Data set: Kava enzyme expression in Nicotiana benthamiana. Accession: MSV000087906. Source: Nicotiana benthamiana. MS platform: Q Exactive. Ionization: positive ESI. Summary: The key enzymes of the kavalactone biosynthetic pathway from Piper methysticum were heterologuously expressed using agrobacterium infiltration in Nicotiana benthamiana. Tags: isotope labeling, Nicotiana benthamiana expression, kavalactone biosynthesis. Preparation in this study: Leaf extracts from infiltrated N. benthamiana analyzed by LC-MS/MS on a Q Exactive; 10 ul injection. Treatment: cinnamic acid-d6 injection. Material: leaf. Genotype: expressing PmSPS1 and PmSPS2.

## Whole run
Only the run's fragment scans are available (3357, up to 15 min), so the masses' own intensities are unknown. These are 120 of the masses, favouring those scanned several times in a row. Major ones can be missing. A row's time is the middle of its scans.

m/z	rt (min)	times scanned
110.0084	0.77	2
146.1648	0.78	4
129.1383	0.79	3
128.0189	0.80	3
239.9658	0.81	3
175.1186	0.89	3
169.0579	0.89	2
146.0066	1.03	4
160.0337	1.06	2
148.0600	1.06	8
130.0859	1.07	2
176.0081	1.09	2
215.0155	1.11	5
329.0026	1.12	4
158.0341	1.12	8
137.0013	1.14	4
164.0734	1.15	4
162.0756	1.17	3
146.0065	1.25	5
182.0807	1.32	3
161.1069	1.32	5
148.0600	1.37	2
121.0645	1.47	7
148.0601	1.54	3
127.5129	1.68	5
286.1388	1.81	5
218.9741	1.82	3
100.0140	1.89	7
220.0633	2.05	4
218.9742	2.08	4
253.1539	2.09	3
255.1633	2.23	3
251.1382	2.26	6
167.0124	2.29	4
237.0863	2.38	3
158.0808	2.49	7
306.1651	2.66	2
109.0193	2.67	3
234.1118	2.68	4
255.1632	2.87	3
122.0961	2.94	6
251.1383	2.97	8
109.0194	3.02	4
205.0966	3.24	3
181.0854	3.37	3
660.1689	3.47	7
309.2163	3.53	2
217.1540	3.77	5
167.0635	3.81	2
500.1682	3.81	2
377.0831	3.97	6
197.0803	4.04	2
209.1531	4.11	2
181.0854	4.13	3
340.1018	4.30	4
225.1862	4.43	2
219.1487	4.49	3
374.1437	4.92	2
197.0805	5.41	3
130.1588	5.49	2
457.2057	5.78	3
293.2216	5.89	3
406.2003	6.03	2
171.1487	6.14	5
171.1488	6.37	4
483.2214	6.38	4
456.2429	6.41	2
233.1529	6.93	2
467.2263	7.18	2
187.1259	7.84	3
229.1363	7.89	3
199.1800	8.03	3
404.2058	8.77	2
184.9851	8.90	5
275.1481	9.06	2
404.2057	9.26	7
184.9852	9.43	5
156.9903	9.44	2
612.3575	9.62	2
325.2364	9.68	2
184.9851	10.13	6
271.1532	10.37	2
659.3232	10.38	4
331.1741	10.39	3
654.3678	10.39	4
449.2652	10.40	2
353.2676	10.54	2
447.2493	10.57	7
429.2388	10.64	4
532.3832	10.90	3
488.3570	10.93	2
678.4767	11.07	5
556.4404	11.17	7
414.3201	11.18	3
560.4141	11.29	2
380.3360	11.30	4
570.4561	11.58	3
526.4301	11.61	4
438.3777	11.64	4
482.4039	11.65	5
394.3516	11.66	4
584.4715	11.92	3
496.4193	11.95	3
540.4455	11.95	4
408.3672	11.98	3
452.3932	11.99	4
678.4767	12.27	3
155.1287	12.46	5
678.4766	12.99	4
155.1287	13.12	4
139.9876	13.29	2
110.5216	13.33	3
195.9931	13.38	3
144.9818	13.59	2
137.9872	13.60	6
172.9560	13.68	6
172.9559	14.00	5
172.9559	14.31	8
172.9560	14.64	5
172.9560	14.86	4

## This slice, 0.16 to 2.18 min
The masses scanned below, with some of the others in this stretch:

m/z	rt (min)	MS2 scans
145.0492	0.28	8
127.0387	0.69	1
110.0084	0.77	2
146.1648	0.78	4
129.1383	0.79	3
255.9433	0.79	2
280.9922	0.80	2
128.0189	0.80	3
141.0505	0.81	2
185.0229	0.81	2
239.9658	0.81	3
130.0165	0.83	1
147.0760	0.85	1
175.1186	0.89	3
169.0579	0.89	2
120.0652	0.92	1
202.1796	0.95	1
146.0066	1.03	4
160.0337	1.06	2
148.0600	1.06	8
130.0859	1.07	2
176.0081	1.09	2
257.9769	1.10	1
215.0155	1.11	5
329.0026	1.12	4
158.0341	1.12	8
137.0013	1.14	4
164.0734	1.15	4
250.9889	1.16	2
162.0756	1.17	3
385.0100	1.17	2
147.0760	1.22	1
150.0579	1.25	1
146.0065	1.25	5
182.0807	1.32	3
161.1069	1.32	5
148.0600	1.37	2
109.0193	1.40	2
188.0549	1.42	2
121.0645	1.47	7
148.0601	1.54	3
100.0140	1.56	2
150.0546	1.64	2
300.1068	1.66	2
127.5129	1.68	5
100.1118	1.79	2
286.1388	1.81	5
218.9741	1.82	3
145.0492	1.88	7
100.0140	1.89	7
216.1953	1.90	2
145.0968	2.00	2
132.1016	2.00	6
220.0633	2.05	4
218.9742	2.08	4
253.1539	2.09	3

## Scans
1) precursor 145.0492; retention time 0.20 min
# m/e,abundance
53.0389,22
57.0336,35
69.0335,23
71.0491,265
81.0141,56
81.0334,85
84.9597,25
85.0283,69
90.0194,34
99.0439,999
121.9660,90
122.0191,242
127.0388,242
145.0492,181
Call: The ion is C6H9O4+. Estimated probability 1.00.
Fragment ions:
- 71.0491: C4H7O+ (C2H2O3 lost)
- 81.0334: C5H5O+ (CH2O2 + H2O lost)
- 85.0283: C4H5O2+ (C2H4O2 lost)
- 99.0439: C5H7O2+ (CH2O2 lost)
- 127.0388: C6H7O3+ (H2O lost)
- 145.0492: C6H9O4+ precursor

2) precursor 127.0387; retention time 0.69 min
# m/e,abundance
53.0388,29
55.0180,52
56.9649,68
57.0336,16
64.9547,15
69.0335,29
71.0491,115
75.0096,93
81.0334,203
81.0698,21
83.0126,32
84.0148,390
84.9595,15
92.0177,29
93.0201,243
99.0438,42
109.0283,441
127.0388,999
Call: The ion is C6H7O3+. Estimated probability 1.00.
Fragment ions:
- 53.0388: C4H5+ (C2H2O3 lost)
- 55.0180: C3H3O+ (C3H4O2 lost)
- 69.0335: C4H5O+ (C2H2O2 lost)
- 71.0491: C4H7O+ (C2O2 lost)
- 81.0334: C5H5O+ (CH2O2 lost)
- 83.0126: C4H3O2+ (C2H4O lost)
- 99.0438: C5H7O2+ (CO lost)
- 109.0283: C6H5O2+ (H2O lost)
- 127.0388: C6H7O3+ precursor

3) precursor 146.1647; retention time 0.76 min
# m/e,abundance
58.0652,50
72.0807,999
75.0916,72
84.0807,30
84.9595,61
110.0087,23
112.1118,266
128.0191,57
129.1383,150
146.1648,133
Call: [M+H]+ of spermidine (C7H19N3); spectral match. N(CCCN)CCCCN No standard was run, so an isomer is possible.
Fragment ions:
- 58.0652: C3H8N+ (C4H12N2 lost)
- 72.0807: C4H10N+ (*CCCCN)
- 75.0916: C3H11N2+ (C4H9N lost)
- 129.1383: C7H17N2+ (NH3 lost)
- 146.1648: C7H20N3+ precursor

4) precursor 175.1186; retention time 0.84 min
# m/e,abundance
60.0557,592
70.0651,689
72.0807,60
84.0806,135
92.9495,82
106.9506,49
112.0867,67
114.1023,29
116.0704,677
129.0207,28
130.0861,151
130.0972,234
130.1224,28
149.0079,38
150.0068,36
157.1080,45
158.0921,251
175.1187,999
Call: [M+H]+, C6H14N4O2, N=C(N)NCCCC(N)C(=O)O, Arginine [level 2].
Fragment ions:
- 70.0651: C4H8N+ (C2H7N3O2 lost)
- 72.0807: C4H10N+ (C2H5N3O2 lost)
- 112.0867: C5H10N3+ (CH5NO2 lost)
- 114.1023: C5H12N3+ (CH3NO2 lost)
- 116.0704: C5H10NO2+ (*CCCC(N)C(=O)O)
- 130.0972: C5H12N3O+ (CH3NO lost)
- 157.1080: C6H13N4O+ (H2O lost)
- 158.0921: C6H12N3O2+ (NH3 lost)
- 175.1187: C6H15N4O2+ precursor

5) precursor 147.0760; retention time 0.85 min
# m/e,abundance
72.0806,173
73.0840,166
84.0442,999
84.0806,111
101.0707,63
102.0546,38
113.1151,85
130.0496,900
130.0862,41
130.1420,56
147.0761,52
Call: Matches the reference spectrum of Glutamine. Formula C5H10N2O3, ion [M+H]+, structure N=C(O)CCC(N)C(=O)O. Stereochemistry is not determined.
Fragment ions:
- 84.0442: C4H6NO+ (CH5NO2 lost)
- 101.0707: C4H9N2O+ (CH2O2 lost)
- 102.0546: C4H8NO2+ (CH3NO lost)
- 130.0496: C5H8NO3+ (NH3 lost)
- 147.0761: C5H11N2O3+ precursor

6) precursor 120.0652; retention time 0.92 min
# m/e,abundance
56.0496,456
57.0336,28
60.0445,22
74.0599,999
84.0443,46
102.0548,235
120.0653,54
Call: Ion C4H10NO3+, likely [M+H]+ of C4H9NO3; structure open. Estimated probability 1.00.
Fragment ions:
- 56.0496: C3H6N+ (CH2O2 + H2O lost)
- 74.0599: C3H8NO+ (CH2O2 lost)
- 84.0443: C4H6NO+ (2 H2O lost)
- 102.0548: C4H8NO2+ (H2O lost)
- 120.0653: C4H10NO3+ precursor
Ranked candidates for C4H9NO3 [M+H]+:
- threonine, CC(O)C(N)C(=O)O 0.16
- not listed 0.84

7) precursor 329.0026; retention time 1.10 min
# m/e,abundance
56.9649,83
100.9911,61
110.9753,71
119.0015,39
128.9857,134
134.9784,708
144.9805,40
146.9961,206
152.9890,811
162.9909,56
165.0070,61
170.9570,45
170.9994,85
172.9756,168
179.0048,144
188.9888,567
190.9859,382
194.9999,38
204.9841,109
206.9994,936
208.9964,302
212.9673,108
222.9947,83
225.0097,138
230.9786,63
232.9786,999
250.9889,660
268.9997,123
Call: Reads as calcium adduct ion (CaC14H11NO4S+). Estimated probability 0.58.

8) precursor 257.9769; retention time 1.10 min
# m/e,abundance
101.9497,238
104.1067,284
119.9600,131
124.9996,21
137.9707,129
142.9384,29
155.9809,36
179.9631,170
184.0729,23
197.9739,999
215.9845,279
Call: Likely inorganic or metal-containing ion. Estimated probability 0.80.

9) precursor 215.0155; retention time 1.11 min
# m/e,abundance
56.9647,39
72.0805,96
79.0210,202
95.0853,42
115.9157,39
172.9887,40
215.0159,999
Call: Best ion formula, uncertain: C6H8NaO7+. This ion alone may not settle the call.

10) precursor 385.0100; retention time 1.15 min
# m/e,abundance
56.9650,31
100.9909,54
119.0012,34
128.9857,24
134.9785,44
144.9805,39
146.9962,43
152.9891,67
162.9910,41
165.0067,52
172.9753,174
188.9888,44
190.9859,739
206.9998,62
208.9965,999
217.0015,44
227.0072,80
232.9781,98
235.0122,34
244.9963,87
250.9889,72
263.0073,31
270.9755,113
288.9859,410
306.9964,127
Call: Likely metal adduct ion. Estimated probability 0.60.

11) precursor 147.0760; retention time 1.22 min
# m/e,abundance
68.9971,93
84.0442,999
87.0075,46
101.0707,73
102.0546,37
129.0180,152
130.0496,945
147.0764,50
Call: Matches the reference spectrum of Glutamine. Formula C5H10N2O3, ion [M+H]+, structure N=C(O)CCC(N)C(=O)O.
Fragment ions:
- 84.0442: C4H6NO+ (CH5NO2 lost)
- 101.0707: C4H9N2O+ (CH2O2 lost)
- 102.0546: C4H8NO2+ (CH3NO lost)
- 130.0496: C5H8NO3+ (NH3 lost)
- 147.0764: C5H11N2O3+ precursor

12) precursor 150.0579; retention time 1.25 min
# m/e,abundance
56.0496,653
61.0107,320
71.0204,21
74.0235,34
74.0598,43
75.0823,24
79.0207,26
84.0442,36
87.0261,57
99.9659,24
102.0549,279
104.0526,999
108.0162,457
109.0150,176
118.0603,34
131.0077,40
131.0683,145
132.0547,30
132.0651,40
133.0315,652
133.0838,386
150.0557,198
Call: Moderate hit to Methionine, S(C)CCC(N)C(=O)O; C5H11NO2S as [M+H]+. The formula is firmer than the structure.
Fragment ions:
- 56.0496: C3H6N+ (C2H6O2S lost)
- 61.0107: C2H5S+ (C3H7NO2 lost)
- 74.0235: C2H4NO2+ (C3H8S lost)
- 74.0598: C3H8NO+ (C2H4OS lost)
- 84.0442: C4H6NO+
- 87.0261: C4H7S+ (CH5NO2 lost)
- 102.0549: C4H8NO2+ (CH4S lost)
- 104.0526: C4H10NS+ (CH2O2 lost)
- 133.0315: C5H9O2S+ (NH3 lost)

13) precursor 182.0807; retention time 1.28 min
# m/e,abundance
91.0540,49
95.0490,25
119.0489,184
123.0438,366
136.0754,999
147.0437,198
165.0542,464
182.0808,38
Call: [M+H]+, C9H11NO3, NC(Cc1ccc(O)cc1)C(=O)O, Tyrosine [level 2].
Fragment ions:
- 91.0540: C7H7+ (C2H5NO3 lost)
- 95.0490: C6H7O+ (C3H5NO2 lost)
- 119.0489: C8H7O+ (CH5NO2 lost)
- 123.0438: C7H7O2+ (C2H5NO lost)
- 136.0754: C8H10NO+ (CH2O2 lost)
- 147.0437: C9H7O2+ (H2O + NH3 lost)
- 165.0542: C9H9O3+ (NH3 lost)
- 182.0808: C9H12NO3+ precursor

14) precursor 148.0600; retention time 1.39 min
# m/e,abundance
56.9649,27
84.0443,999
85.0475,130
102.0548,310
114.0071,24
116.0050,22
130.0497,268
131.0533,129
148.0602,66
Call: Neutral formula C5H9NO4 ([M+H]+); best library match glutamic acid, SMILES C(CC(N)C(=O)O)C(=O)O.
Fragment ions:
- 84.0443: C4H6NO+ (CH2O2 + H2O lost)
- 102.0548: C4H8NO2+ (CH2O2 lost)
- 130.0497: C5H8NO3+ (H2O lost)
- 148.0602: C5H10NO4+ precursor

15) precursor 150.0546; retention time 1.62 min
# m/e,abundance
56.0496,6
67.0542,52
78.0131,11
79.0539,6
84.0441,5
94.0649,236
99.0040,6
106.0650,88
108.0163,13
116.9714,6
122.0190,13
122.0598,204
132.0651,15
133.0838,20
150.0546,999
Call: The ion is C8H8NO2+. Estimated probability 1.00.
Fragment ions:
- 67.0542: C5H7+ (C3HNO2 lost)
- 94.0649: C6H8N+ (C2O2 lost)
- 106.0650: C7H8N+ (CO2 lost)
- 122.0598: C7H8NO+ (CO lost)
- 150.0546: C8H8NO2+ precursor

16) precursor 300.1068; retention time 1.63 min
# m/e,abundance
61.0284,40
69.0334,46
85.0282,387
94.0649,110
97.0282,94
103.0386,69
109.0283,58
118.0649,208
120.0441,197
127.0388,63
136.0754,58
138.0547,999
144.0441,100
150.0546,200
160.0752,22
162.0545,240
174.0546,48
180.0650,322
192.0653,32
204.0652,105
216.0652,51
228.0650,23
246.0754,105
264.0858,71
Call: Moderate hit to N-(4-carboxyphenyl)hexopyranosylamine, O=C(O)c1ccc(NC2OC(CO)C(O)C(O)C2O)cc1; C13H17NO7 as [M+H]+. The formula is firmer than the structure.
Fragment ions:
- 69.0334: C4H5O+
- 85.0282: C4H5O2+
- 118.0649: C8H8N+ (C5H10O7 lost)
- 120.0441: C7H6NO+ (C6H12O6 lost)
- 138.0547: C7H8NO2+ (C6H10O5 lost)
- 144.0441: C9H6NO+
- 150.0546: C8H8NO2+ (C5H10O5 lost)
- 162.0545: C9H8NO2+ (C4H10O5 lost)
- 180.0650: C9H10NO3+ (C4H8O4 lost)
- 204.0652: C11H10NO3+
- 246.0754: C13H12NO4+ (3 H2O lost)

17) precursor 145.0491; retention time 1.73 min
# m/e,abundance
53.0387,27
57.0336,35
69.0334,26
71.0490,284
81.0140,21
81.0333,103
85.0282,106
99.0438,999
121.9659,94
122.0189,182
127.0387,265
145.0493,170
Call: The ion is C6H9O4+. Estimated probability 1.00.
Fragment ions:
- 71.0490: C4H7O+ (C2H2O3 lost)
- 81.0333: C5H5O+ (CH2O2 + H2O lost)
- 85.0282: C4H5O2+ (C2H4O2 lost)
- 99.0438: C5H7O2+ (CH2O2 lost)
- 127.0387: C6H7O3+ (H2O lost)
- 145.0493: C6H9O4+ precursor

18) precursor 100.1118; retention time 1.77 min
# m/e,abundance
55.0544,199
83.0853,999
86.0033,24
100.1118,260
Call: The ion is C6H14N+. Estimated probability 1.00.
Fragment ions:
- 55.0544: C4H7+ (C2H7N lost)
- 83.0853: C6H11+ (NH3 lost)
- 100.1118: C6H14N+ precursor

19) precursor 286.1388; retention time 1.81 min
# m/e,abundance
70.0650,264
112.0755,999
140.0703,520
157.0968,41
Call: Ion C12H20N3O5+, likely [M+H]+ of C12H19N3O5; structure open. Estimated probability 1.00.
Fragment ions:
- 70.0650: C4H8N+
- 112.0755: C6H10NO+ (C6H10N2O4 lost)
- 140.0703: C7H10NO2+ (C5H10N2O3 lost)
- 157.0968: C7H13N2O2+ (C5H7NO3 lost)
Ranked candidates for C12H19N3O5 [M+H]+:
- CC(=O)N1CCCC1C(=O)NC(CCC(N)=O)C(=O)O (in silico) 0.15
- not listed 0.85

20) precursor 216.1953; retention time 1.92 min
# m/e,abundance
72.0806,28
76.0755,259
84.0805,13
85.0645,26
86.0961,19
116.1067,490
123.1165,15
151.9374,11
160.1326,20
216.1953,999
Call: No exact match. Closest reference: 4-Hydroxy-1-(2-hydroxyethyl)-2,2,6,6-tetramethylpiperidine, CC1(C)CC(O)CC(C)(C)N1CCO ([M+H]+ 202.1802), shifted by +14.0157 (+CH2). (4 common, 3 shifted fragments) Ion C12H26NO2+, neutral C12H25NO2. Treat the relationship as a lead only.
Fragment ions:
- 72.0806: C4H10N+ (C8H16O2 lost)
- 76.0755: C3H10NO+ (C9H16O lost)
- 84.0805: C5H10N+ (C7H16O2 lost)
- 85.0645: C5H9O+ (C7H17NO lost)
- 116.1067: C6H14NO+ (C6H12O lost)
- 123.1165: C9H15+
- 216.1953: C12H26NO2+ precursor

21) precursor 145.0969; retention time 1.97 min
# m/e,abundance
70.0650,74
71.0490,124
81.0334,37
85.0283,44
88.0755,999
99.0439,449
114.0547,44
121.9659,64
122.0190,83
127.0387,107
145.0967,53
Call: Ion C6H13N2O2+, likely [M+H]+ of C6H12N2O2; structure open. Estimated probability 0.99.
Fragment ions:
- 70.0650: C4H8N+ (C2H5NO2 lost)
- 71.0490: C4H7O+ (C2H6N2O lost)
- 85.0283: C4H5O2+ (C2H8N2 lost)
- 88.0755: C4H10NO+ (C2H3NO lost)
- 99.0439: C5H7O2+ (CH6N2 lost)
- 114.0547: C5H8NO2+ (CH5N lost)
- 145.0967: C6H13N2O2+ precursor
Ranked candidates for C6H12N2O2 [M+H]+:
- N-methylmorpholine-4-carboxamide, CNC(=O)N1CCOCC1 0.47
- not listed 0.53

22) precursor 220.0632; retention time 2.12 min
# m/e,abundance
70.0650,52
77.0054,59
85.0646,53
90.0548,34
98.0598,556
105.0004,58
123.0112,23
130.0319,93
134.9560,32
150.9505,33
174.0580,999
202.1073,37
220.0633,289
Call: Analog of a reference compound (CC12CCC(=O)N1C(C(=O)O)CS2); mass difference +18.0106, +H2O. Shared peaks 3, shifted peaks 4. Ion formula C8H14NO4S+. The link is tentative.
Fragment ions:
- 70.0650: C4H8N+ (C4H6O4S lost)
- 77.0054: C2H5OS+ (C6H9NO3 lost)
- 98.0598: C5H8NO+ (C3H6O3S lost)
- 105.0004: C3H5O2S+ (C5H9NO2 lost)
- 123.0112: C3H7O3S+ (C5H7NO lost)
- 174.0580: C7H12NO2S+ (CH2O2 lost)
- 220.0633: C8H14NO4S+ precursor

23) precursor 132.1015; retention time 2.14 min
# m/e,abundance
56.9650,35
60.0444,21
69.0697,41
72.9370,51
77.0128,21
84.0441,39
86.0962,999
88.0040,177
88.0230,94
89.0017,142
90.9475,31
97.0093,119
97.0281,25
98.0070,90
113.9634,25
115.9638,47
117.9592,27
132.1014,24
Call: Ion C6H14NO2+, likely [M+H]+ of C6H13NO2; structure open. Estimated probability 0.97.
Fragment ions:
- 69.0697: C5H9+ (CH5NO2 lost)
- 86.0962: C5H12N+ (CH2O2 lost)
- 132.1014: C6H14NO2+ precursor
Ranked candidates for C6H13NO2 [M+H]+:
- Leucine, CC(C)CC(N)C(=O)O 0.13
- Isoleucine, CCC(C)C(N)C(=O)O 0.06
- Norleucine, CCCCC(N)C(=O)O 0.04
- not listed 0.77

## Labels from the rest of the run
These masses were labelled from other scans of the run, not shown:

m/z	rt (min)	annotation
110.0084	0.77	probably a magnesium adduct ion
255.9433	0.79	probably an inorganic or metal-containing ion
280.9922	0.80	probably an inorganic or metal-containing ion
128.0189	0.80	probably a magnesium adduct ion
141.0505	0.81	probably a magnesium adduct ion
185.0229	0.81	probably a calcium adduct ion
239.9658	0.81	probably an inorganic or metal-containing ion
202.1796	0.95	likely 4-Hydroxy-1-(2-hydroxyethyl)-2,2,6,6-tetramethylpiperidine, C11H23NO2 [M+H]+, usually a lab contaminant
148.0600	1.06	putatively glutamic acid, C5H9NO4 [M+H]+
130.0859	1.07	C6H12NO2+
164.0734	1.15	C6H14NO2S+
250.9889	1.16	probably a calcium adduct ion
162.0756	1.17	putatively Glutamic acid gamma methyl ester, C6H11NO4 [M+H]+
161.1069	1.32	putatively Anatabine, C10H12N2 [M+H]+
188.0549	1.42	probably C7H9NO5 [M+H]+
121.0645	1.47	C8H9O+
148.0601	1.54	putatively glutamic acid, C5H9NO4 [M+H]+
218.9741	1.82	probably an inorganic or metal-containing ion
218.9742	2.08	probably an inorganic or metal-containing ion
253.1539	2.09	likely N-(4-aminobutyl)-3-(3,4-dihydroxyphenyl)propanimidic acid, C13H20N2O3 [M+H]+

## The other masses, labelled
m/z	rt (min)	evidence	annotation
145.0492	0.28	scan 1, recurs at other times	C6H9O4+ (perhaps background, or a peak's tail)
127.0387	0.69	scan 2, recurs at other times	C6H7O3+ (perhaps background, or a peak's tail)
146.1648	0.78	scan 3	putatively spermidine, C7H19N3 [M+H]+
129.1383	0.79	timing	probably [M+H-NH3]+ of the molecule that gives 146.1648 (putatively spermidine)
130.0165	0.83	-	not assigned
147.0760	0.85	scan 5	putatively Glutamine, C5H10N2O3 [M+H]+
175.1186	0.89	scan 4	putatively Arginine, C6H14N4O2 [M+H]+
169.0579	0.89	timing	probably [M+Na]+ of the molecule that gives 147.0760 (putatively Glutamine)
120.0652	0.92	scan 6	probably C4H9NO3 [M+H]+
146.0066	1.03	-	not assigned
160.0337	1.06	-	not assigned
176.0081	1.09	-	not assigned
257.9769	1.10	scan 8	probably an inorganic or metal-containing ion
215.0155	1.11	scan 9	tentatively C6H8NaO7+
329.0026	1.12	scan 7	probably a calcium adduct ion
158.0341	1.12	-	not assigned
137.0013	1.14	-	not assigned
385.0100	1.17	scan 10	probably a metal adduct ion
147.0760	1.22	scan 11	putatively Glutamine, C5H10N2O3 [M+H]+
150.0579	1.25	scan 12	tentatively Methionine or an isomer, C5H11NO2S [M+H]+
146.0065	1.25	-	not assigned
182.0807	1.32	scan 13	putatively Tyrosine, C9H11NO3 [M+H]+
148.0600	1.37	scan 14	putatively glutamic acid, C5H9NO4 [M+H]+
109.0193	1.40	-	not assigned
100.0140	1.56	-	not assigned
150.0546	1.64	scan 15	C8H8NO2+
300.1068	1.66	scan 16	tentatively N-(4-carboxyphenyl)hexopyranosylamine or an isomer, C13H17NO7 [M+H]+
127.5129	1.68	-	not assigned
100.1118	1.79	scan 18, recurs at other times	C6H14N+ (perhaps background, or a peak's tail)
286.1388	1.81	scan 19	probably C12H19N3O5 [M+H]+
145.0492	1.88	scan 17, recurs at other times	C6H9O4+ (perhaps background, or a peak's tail)
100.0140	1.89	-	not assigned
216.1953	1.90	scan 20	probably C12H25NO2 [M+H]+
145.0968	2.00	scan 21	probably C6H12N2O2 [M+H]+
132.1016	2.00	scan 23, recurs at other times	probably C6H13NO2 [M+H]+ (perhaps background, or a peak's tail)
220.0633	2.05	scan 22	C8H14NO4S+

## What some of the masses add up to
- At 0.78 min, 2 masses probably come from one molecule, putatively spermidine (C7H19N3): 146.1648 [M+H]+ and 129.1383 [M+H-NH3]+.
- At 0.85 min, 2 masses probably come from one molecule, putatively Glutamine (C5H10N2O3): 147.0760 [M+H]+ and 169.0579 [M+Na]+.